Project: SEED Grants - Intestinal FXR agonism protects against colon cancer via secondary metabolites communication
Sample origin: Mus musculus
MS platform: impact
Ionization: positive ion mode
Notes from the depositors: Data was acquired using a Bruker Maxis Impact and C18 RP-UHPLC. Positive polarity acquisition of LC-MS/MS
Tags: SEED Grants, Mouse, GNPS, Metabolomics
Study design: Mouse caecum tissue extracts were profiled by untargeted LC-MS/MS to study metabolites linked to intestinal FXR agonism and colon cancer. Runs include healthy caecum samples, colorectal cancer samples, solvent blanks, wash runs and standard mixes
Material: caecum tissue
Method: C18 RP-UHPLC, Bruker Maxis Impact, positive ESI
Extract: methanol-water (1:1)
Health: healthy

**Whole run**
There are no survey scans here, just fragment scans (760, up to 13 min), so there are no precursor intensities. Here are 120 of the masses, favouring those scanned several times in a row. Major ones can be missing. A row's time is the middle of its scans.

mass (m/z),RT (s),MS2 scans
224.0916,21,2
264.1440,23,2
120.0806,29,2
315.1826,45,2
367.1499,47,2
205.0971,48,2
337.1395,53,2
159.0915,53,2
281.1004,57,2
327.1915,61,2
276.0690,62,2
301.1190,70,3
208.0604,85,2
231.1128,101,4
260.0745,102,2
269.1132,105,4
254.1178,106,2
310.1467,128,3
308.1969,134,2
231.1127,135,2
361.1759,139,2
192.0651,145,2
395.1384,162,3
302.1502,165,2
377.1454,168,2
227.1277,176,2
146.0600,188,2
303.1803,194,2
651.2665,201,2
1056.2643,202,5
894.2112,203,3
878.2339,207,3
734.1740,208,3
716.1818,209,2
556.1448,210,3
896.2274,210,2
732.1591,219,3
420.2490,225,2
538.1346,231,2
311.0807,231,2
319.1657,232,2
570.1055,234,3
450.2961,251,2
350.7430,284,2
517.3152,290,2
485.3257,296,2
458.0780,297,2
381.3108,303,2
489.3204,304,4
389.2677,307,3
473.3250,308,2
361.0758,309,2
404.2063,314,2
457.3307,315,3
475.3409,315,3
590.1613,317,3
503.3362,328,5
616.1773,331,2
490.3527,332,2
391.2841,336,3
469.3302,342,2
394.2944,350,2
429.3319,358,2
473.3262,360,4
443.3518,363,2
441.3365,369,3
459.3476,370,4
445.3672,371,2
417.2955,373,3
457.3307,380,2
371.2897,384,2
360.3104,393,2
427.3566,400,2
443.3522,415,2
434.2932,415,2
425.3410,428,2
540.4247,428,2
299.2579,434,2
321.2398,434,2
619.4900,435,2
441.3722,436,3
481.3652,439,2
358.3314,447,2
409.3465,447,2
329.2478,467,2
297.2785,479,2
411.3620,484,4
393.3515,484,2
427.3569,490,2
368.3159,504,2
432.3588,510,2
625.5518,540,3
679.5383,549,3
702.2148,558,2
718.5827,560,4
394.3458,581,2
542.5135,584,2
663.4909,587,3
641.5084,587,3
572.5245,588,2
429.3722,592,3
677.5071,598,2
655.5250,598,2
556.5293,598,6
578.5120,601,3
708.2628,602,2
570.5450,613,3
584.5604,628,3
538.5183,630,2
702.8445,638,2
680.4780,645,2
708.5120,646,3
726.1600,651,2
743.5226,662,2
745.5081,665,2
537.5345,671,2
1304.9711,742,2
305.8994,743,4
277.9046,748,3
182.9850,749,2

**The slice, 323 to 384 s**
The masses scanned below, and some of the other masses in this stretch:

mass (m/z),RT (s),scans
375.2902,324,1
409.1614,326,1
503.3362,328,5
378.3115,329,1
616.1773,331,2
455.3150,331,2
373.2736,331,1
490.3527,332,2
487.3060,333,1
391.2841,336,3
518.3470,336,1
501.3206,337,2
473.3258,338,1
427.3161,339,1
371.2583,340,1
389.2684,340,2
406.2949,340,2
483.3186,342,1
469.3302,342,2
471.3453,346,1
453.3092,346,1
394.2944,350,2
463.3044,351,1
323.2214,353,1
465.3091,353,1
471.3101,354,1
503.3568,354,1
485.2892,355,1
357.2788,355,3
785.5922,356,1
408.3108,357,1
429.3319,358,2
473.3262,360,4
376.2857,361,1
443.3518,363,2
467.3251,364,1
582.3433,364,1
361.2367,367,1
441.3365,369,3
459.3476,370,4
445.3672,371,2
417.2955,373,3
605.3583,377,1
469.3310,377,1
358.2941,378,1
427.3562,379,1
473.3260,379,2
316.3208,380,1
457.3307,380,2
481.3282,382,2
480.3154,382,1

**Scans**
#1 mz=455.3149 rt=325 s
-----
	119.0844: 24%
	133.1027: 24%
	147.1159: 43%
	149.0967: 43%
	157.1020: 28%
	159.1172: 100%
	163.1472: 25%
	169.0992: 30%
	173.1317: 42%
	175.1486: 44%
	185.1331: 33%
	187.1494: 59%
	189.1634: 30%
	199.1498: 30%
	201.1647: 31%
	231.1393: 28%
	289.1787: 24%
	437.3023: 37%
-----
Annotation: Ion formula C29H43O4+; adduct and structure open. (p = 0.99).
Peak formulas, by exact mass: 119.0844 C9H11+; 147.1159 C11H15+; 149.0967 C10H13O+; 159.1172 C12H15+; 163.1472 C12H19+; 173.1317 C13H17+; 175.1486 C13H19+; 185.1331 C14H17+; 189.1634 C14H21+; 289.1787 C18H25O3+

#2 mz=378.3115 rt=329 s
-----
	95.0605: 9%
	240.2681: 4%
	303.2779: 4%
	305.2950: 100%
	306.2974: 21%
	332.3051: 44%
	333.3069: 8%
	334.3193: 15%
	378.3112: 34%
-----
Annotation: Ion C22H40N3O2+, likely [M+H]+ of C22H39N3O2; structure open. (p = 0.97). Class: Carboxylic acids and derivatives.
Peak formulas, by exact mass: 95.0605 C5H7N2+; 240.2681 C16H34N+; 303.2779 C20H35N2+ (C2H5NO2 lost); 305.2950 C20H37N2+ (C2H3NO2 lost); 332.3051 C21H38N3+ (CH2O2 lost); 378.3112 precursor
Candidates for C22H39N3O2 [M+H]+, with the chance of each: CCCCCCCCCCCCCCCC1NC(C(=O)O)Cc2[nH]cnc21 (in silico), p=19%; not listed, p=81%

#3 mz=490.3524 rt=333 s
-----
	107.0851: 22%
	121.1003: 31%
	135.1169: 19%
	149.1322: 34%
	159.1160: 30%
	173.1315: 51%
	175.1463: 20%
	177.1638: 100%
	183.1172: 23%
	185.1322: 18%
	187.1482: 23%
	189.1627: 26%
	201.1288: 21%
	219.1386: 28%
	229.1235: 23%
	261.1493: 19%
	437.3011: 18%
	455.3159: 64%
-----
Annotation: Ion C29H48NO5+, likely [M+NH4]+ of C29H44O5; structure open. (p = 0.93).
Peak formulas, by exact mass: 107.0851 C8H11+; 121.1003 C9H13+; 135.1169 C10H15+; 149.1322 C11H17+; 159.1160 C12H15+; 173.1315 C13H17+; 177.1638 C13H21+; 183.1172 C14H15+; 185.1322 C14H17+; 187.1482 C14H19+; 189.1627 C14H21+; 455.3159 C29H43O4+ (H2O + NH3 lost)

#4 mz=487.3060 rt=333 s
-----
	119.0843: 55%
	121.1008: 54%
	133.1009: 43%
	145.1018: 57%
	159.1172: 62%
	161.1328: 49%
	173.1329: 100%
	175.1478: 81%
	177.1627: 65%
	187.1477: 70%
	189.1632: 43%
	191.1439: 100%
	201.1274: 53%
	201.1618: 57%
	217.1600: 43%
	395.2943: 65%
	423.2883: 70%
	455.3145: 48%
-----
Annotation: Ion formula C29H43O6+; adduct and structure open. (p = 1.00).
Peak formulas, by exact mass: 121.1008 C9H13+; 133.1009 C10H13+; 145.1018 C11H13+; 159.1172 C12H15+; 161.1328 C12H17+; 173.1329 C13H17+; 175.1478 C13H19+; 177.1627 C13H21+; 187.1477 C14H19+; 189.1632 C14H21+; 201.1274 C14H17O+; 395.2943 C27H39O2+ (C2H4O4 lost); 423.2883 C28H39O3+ (CH2O2 + H2O lost)

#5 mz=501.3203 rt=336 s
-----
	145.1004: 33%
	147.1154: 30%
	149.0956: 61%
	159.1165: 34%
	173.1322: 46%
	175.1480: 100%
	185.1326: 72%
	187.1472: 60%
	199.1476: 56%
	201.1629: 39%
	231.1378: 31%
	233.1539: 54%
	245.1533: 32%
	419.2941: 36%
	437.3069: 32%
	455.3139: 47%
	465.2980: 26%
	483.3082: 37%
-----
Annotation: Ion formula C30H45O6+; adduct and structure open. (p = 1.00).
Peak formulas, by exact mass: 145.1004 C11H13+; 149.0956 C10H13O+; 159.1165 C12H15+; 173.1322 C13H17+; 175.1480 C13H19+; 185.1326 C14H17+; 187.1472 C14H19+; 199.1476 C15H19+; 201.1629 C15H21+; 231.1378 C15H19O2+; 233.1539 C15H21O2+; 245.1533 C16H21O2+; 419.2941 C29H39O2+; 455.3139 C29H43O4+ (CH2O2 lost); 465.2980 C30H41O4+ (2 H2O lost); 483.3082 C30H43O5+ (H2O lost)

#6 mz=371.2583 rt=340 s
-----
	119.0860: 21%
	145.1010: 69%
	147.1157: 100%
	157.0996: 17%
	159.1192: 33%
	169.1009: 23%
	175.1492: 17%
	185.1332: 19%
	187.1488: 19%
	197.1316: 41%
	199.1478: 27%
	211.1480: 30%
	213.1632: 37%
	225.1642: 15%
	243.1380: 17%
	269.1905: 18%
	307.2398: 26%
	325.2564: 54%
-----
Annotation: Ion formula C24H35O3+; adduct and structure open. (p = 1.00).
Peak formulas, by exact mass: 119.0860 C9H11+; 145.1010 C11H13+; 147.1157 C11H15+; 169.1009 C13H13+; 187.1488 C14H19+; 197.1316 C15H17+; 199.1478 C15H19+; 211.1480 C16H19+; 213.1632 C16H21+; 225.1642 C17H21+; 243.1380 C16H19O2+; 269.1905 C19H25O+
Candidates for C24H34O3 [M+H]+, with the chance of each: CC(CCC(=O)O)C1CCC2C3C=CC4C=CCCC4(C)C3CC(=O)C12C (in silico), p=10%; 3-Oxo-5beta-chola-8(14),11-dien-24-oic Acid, CC(CCC(=O)O)C1CCC2=C3CCC4CC(=O)CCC4(C)C3C=CC21C, p=4%; not listed, p=86%

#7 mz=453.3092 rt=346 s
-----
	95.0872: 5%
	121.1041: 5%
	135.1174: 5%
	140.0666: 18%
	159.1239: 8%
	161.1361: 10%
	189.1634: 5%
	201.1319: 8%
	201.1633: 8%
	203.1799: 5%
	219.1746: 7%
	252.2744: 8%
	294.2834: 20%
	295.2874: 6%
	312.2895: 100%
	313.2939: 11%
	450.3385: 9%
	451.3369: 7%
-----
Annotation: A weak lead: PE-Cer 19:0;O2, C21H45N2O6P, [M+H]+. (p = 0.51).
Peak formulas, by exact mass: 135.1174 C10H15+; 189.1634 C14H21+; 201.1633 C15H21+; 203.1799 C15H23+; 219.1746 C15H23O+; 312.2895 C19H38NO2+

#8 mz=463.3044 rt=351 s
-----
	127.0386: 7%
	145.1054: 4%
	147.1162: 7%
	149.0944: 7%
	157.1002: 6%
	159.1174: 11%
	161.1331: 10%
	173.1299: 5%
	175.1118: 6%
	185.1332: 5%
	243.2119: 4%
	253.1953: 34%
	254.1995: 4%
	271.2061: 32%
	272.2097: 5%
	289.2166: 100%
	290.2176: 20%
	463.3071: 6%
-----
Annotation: Ion C27H43O6+, likely [M+H]+ of C27H42O6; structure open. (p = 0.91).
Peak formulas, by exact mass: 127.0386 C6H7O3+; 147.1162 C11H15+; 157.1002 C12H13+; 159.1174 C12H15+; 161.1331 C12H17+; 175.1118 C12H15O+; 253.1953 C19H25+; 271.2061 C19H27O+; 289.2166 C19H29O2+; 463.3071 precursor

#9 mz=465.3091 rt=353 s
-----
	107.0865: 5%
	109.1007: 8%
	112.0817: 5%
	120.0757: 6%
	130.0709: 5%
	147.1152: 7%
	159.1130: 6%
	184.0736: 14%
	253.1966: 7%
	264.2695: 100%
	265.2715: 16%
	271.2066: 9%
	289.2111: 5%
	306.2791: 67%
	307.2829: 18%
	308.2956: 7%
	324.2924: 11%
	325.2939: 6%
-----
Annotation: Ion formula probably C22H46N2O6P+.

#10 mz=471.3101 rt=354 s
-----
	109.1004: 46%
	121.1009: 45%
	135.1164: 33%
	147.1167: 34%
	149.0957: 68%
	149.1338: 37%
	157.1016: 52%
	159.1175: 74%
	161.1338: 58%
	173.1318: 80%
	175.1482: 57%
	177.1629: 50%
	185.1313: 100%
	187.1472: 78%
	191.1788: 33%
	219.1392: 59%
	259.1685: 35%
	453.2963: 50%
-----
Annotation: Ion C29H43O5+, likely [M+H]+ of C29H42O5; structure open. (p = 0.82).
Peak formulas, by exact mass: 109.1004 C8H13+; 121.1009 C9H13+; 135.1164 C10H15+; 147.1167 C11H15+; 149.0957 C10H13O+; 157.1016 C12H13+; 159.1175 C12H15+; 173.1318 C13H17+; 175.1482 C13H19+; 177.1629 C13H21+; 185.1313 C14H17+; 187.1472 C14H19+; 191.1788 C14H23+; 259.1685 C17H23O2+

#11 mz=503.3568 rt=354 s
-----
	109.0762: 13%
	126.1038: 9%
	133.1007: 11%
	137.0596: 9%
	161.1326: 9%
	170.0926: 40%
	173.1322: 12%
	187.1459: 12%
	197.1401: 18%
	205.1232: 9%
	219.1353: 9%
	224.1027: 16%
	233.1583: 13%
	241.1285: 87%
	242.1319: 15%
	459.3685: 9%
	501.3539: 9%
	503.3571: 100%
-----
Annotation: Ion formula probably C28H47N4O4+. This scan alone may not settle the call. (p = 0.73).
Peak formulas, by exact mass: 109.0762 C6H9N2+; 133.1007 C10H13+; 137.0596 C8H9O2+; 161.1326 C12H17+; 170.0926 C7H12N3O2+; 173.1322 C13H17+; 197.1401 C9H17N4O+; 224.1027 C10H14N3O3+; 241.1285 C10H17N4O3+; 459.3685 C27H47N4O2+ (CO2 lost)
Candidates for C28H46N4O4 [M+H]+, with the chance of each: CCCCCC=CCC=CCCCCCCCC(=O)NCCC(=O)NC(Cc1cncn1C)C(=O)O (in silico), p=14%; not listed, p=86%

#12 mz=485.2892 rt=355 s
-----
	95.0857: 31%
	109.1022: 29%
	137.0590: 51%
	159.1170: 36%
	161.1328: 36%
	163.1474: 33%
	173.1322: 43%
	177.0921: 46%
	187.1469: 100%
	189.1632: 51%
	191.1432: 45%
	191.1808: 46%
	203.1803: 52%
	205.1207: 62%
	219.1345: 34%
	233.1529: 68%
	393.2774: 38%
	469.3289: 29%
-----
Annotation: Ion formula probably C29H41O6+. (p = 0.82).
Peak formulas, by exact mass: 95.0857 C7H11+; 137.0590 C8H9O2+; 159.1170 C12H15+; 161.1328 C12H17+; 163.1474 C12H19+; 173.1322 C13H17+; 187.1469 C14H19+; 189.1632 C14H21+; 191.1432 C13H19O+; 233.1529 C15H21O2+; 393.2774 C27H37O2+ (C2H4O4 lost)

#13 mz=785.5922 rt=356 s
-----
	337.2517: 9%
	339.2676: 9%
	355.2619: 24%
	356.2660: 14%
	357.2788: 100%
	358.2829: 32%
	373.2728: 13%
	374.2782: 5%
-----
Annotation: Ion formula C48H81O8+; adduct and structure open. (p = 1.00). Class: Steroids and steroid derivatives.
Peak formulas, by exact mass: 337.2517 C24H33O+; 339.2676 C24H35O+; 355.2619 C24H35O2+; 357.2788 C24H37O2+; 373.2728 C24H37O3+

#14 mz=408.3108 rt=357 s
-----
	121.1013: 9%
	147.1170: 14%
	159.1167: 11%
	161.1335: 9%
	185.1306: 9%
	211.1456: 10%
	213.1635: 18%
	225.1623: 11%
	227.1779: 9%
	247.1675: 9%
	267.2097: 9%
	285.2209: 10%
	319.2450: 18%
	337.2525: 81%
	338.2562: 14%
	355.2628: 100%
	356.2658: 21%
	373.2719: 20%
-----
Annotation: Tentatively 7alpha-hydroxy-3-oxo-5beta-cholan-24-oate, CC(CCC(=O)O)C1CCC2C3C(O)CC4CC(=O)CCC4(C)C3CCC12C or a related isomer (C24H38O4, [M+NH4]+). (p = 0.67). Class: Steroids and steroid derivatives.
Peak formulas, by exact mass: 121.1013 C9H13+; 147.1170 C11H15+; 159.1167 C12H15+; 213.1635 C16H21+; 337.2525 C24H33O+; 355.2628 C24H35O2+ (2 H2O + NH3 lost); 373.2719 C24H37O3+ (H2O + NH3 lost)
Candidates for C24H38O4 [M+NH4]+, with the chance of each: 7alpha-hydroxy-3-oxo-5beta-cholan-24-oate, CC(CCC(=O)O)C1CCC2C3C(O)CC4CC(=O)CCC4(C)C3CCC12C, p=40%; 12alpha-hydroxy-3-oxo-5beta-cholan-24-oate, CC(CCC(=O)O)C1CCC2C3CCC4CC(=O)CCC4(C)C3CC(O)C12C, p=24%; 3beta-Hydroxy-11-oxo-5beta-cholan-24-oic Acid, CC(CCC(=O)O)C1CCC2C3CCC4CC(O)CCC4(C)C3C(=O)CC12C, p=6%; CC(CCC(=O)O)C1CCC2C3CC(=O)C4CC(O)CCC4(C)C3CCC12C, p=5%; not listed, p=25%

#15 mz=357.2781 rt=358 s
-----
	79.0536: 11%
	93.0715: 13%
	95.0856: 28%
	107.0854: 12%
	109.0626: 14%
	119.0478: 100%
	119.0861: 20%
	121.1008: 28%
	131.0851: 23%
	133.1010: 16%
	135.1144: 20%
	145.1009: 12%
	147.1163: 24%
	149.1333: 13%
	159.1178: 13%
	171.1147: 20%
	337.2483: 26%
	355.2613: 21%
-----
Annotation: Ion formula C24H37O2+; adduct and structure open. May be an in-source fragment.

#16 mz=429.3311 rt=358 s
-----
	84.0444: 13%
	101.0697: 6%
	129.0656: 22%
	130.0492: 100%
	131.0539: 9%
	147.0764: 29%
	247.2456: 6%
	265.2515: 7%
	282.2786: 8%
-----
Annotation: Ion C23H45N2O5+, likely [M+H]+ of C23H44N2O5; structure open. (p = 0.97). Class: Carboxylic acids and derivatives.
Peak formulas, by exact mass: 84.0444 C4H6NO+; 129.0656 C5H9N2O2+; 130.0492 C5H8NO3+; 147.0764 C5H11N2O3+; 265.2515 C18H33O+; 282.2786 C18H36NO+

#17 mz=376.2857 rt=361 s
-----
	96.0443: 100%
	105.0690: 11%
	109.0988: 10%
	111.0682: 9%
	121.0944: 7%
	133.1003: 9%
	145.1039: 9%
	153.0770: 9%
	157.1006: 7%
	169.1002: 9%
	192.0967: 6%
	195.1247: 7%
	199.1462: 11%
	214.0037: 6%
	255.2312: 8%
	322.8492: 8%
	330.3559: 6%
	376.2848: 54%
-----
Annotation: Ion formula probably C23H38NO3+. This scan alone may not settle the call. (p = 0.76).
Peak formulas, by exact mass: 96.0443 C5H6NO+; 105.0690 C8H9+; 133.1003 C10H13+; 157.1006 C12H13+; 169.1002 C13H13+; 255.2312 C16H31O2+; 376.2848 precursor
Candidates for C23H34O3 [M+NH4]+, with the chance of each: Pregnenolone acetate, CC(=O)OC1CCC2(C)C(=CCC3C2CCC2(C)C(C(C)=O)CCC32)C1, p=20%; not listed, p=80%

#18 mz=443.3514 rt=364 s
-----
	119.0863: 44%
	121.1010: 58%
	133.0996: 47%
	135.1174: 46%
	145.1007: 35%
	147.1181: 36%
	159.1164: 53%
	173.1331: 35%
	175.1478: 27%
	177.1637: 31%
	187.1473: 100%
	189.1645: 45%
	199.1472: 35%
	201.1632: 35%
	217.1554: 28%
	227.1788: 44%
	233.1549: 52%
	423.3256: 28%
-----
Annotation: Ion C29H47O3+, likely [M+H]+ of C29H46O3; structure open. (p = 0.76).
Peak formulas, by exact mass: 119.0863 C9H11+; 121.1010 C9H13+; 135.1174 C10H15+; 145.1007 C11H13+; 159.1164 C12H15+; 173.1331 C13H17+; 175.1478 C13H19+; 177.1637 C13H21+; 187.1473 C14H19+; 199.1472 C15H19+; 201.1632 C15H21+; 227.1788 C17H23+

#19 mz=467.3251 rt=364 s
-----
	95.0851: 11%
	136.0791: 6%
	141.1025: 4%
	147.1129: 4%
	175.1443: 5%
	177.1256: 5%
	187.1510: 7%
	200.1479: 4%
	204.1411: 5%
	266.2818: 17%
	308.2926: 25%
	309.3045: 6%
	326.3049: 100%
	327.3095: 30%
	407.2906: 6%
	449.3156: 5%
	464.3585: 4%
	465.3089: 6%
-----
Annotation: A weak lead: PE-Cer 20:0;O2, C22H47N2O6P, [M+H]+. (p = 0.58).
Peak formulas, by exact mass: 95.0851 C7H11+; 141.1025 C7H13N2O+; 147.1129 C6H15N2O2+; 175.1443 C8H19N2O2+; 326.3049 C20H40NO2+; 407.2906 C21H44O5P+ (CH4N2O lost)

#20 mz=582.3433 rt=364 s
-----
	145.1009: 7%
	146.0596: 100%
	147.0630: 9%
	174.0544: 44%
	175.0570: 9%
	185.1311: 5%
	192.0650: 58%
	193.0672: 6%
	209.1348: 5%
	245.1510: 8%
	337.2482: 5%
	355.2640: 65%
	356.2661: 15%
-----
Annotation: Ion C34H48NO7+, likely [M+H]+ of C34H47NO7; structure open. This scan alone may not settle the call. (p = 0.89).
Peak formulas, by exact mass: 145.1009 C11H13+; 146.0596 C9H8NO+; 174.0544 C10H8NO2+; 192.0650 C10H10NO3+; 355.2640 C24H35O2+
Candidates for C34H47NO7 [M+H]+, with the chance of each: CC(CCC(=O)O)C1CCC2C3C(O)CC4CC(OC(=O)CC5C(=O)Nc6ccccc65)CCC4(C)C3CC(O)C12C (in silico), p=13%; not listed, p=87%

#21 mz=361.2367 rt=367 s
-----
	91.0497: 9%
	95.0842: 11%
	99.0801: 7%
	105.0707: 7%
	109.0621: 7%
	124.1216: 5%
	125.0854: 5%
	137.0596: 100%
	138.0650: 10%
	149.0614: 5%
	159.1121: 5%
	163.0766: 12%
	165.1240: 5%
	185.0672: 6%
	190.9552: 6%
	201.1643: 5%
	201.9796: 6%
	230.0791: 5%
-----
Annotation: Ion formula C22H33O4+; adduct and structure open. (p = 0.99).
Peak formulas, by exact mass: 99.0801 C6H11O+; 105.0707 C8H9+; 137.0596 C8H9O2+; 201.1643 C15H21+

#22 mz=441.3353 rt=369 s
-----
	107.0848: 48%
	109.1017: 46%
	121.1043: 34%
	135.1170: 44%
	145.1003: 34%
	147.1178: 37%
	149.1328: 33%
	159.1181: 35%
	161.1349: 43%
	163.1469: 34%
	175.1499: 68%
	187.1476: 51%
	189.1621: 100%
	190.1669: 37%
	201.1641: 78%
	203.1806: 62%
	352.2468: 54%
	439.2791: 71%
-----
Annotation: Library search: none. Formula: undetermined. By mass alone: 149.1328 C11H17+, 145.1003 C11H13+, 135.1170 C10H15+, 109.1017 C8H13+, 107.0848 C8H11+.

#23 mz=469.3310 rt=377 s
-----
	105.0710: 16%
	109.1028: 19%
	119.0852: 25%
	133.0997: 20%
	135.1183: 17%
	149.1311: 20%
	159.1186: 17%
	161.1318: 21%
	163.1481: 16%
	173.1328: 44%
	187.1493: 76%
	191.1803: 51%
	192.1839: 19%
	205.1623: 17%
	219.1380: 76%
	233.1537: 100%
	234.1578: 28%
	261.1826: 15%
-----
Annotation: Ion formula C30H45O4+; adduct and structure open.

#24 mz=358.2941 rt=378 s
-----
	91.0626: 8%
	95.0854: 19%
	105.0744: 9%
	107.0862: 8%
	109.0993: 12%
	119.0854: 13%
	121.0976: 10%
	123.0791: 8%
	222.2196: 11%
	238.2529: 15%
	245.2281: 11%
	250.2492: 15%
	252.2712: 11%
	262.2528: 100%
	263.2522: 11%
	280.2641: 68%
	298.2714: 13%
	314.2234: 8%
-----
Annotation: Ion formula probably C20H40NO4+. (p = 0.90).
Peak formulas, by exact mass: 95.0854 C7H11+; 107.0862 C8H11+; 119.0854 C9H11+; 238.2529 C16H32N+; 262.2528 C18H32N+; 280.2641 C18H34NO+ (C2H6O3 lost)

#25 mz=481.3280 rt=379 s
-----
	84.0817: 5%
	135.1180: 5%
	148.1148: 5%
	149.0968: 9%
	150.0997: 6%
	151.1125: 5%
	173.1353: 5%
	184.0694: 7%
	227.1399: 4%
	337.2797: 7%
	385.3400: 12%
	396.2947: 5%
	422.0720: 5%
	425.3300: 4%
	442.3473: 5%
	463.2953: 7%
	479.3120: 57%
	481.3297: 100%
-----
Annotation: Ion formula C29H46NaO4+; adduct and structure open. This ion alone may not settle the call.

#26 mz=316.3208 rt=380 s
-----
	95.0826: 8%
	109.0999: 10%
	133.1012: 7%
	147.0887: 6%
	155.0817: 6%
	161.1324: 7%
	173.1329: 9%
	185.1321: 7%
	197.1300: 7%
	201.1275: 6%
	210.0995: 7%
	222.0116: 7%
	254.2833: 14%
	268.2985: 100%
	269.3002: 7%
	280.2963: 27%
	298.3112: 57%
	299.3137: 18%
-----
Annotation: Ion C19H42NO2+, likely [M+H]+ of C19H41NO2; structure open. (p = 0.75).
Peak formulas, by exact mass: 254.2833 C17H36N+ (C2H6O2 lost); 268.2985 C18H38N+ (CH4O2 lost); 298.3112 C19H40NO+ (H2O lost)

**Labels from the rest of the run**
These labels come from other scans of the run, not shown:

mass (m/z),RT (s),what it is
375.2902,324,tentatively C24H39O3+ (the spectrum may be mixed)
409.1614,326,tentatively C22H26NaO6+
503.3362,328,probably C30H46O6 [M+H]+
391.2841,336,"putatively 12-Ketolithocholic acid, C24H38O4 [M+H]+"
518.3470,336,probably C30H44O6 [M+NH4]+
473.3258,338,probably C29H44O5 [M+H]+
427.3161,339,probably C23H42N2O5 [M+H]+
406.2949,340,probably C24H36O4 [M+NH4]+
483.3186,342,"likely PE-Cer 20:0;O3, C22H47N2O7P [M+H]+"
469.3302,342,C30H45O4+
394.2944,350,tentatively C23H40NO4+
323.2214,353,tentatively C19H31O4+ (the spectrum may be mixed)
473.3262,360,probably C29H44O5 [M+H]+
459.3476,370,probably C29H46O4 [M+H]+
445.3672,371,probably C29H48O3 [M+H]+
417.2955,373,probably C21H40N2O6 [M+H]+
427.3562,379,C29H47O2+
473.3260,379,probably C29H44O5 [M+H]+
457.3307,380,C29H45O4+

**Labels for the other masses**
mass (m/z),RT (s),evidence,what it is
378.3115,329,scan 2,probably C22H39N3O2 [M+H]+
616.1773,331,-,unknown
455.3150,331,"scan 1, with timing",probably [M+H-H2O]+ of the molecule that gives 490.3527 (C29H44O5)
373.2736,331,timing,probably [M+H-H2O]+ of the molecule that gives 391.2841 (putatively 12-Ketolithocholic acid)
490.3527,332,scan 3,probably C29H44O5 [M+NH4]+
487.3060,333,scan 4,C29H43O6+
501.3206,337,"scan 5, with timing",probably [M+H]+ of the molecule that gives 518.3470 (C30H44O6)
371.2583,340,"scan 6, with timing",probably [M+H-H2O]+ of the molecule that gives 406.2949 (C24H36O4)
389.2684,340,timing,probably [M+H]+ of the molecule that gives 406.2949 (C24H36O4)
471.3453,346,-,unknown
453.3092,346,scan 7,"tentatively PE-Cer 19:0;O2, C21H45N2O6P [M+H]+"
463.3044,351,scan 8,probably C27H42O6 [M+H]+
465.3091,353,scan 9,tentatively C22H46N2O6P+
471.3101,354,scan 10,probably C29H42O5 [M+H]+
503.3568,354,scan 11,tentatively C28H47N4O4+
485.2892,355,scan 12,tentatively C29H41O6+
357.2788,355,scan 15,probably C24H37O2+
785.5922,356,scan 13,C48H81O8+
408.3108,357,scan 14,"tentatively 7alpha-hydroxy-3-oxo-5beta-cholan-24-oate or an isomer, C24H38O4 [M+NH4]+"
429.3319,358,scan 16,probably C23H44N2O5 [M+H]+
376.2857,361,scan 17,tentatively C23H38NO3+
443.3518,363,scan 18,probably C29H46O3 [M+H]+
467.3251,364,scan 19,"tentatively PE-Cer 20:0;O2, C22H47N2O6P [M+H]+"
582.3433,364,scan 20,probably C34H47NO7 [M+H]+
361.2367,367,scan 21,C22H33O4+
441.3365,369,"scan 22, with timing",probably [M+H-H2O]+ of the molecule that gives 459.3476 (C29H46O4)
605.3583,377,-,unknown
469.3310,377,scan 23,probably C30H45O4+
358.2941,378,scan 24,tentatively C20H40NO4+
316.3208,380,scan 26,probably C19H41NO2 [M+H]+
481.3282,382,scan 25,probably C29H46NaO4+
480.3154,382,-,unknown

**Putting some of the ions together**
- At 332 s, 2 masses probably come from one molecule, C29H44O5: 490.3527 [M+NH4]+ and 455.3150 [M+H-H2O]+.
- At 336 s, 2 masses probably come from one molecule, putatively 12-Ketolithocholic acid (C24H38O4): 391.2841 [M+H]+ and 373.2736 [M+H-H2O]+.
- At 336 s, 2 masses probably come from one molecule, C30H44O6: 518.3470 [M+NH4]+ and 501.3206 [M+H]+.
- At 340 s, 3 masses probably come from one molecule, C24H36O4: 406.2949 [M+NH4]+, 389.2684 [M+H]+ and 371.2583 [M+H-H2O]+.
- At 370 s, 2 masses probably come from one molecule, C29H46O4: 459.3476 [M+H]+ and 441.3365 [M+H-H2O]+.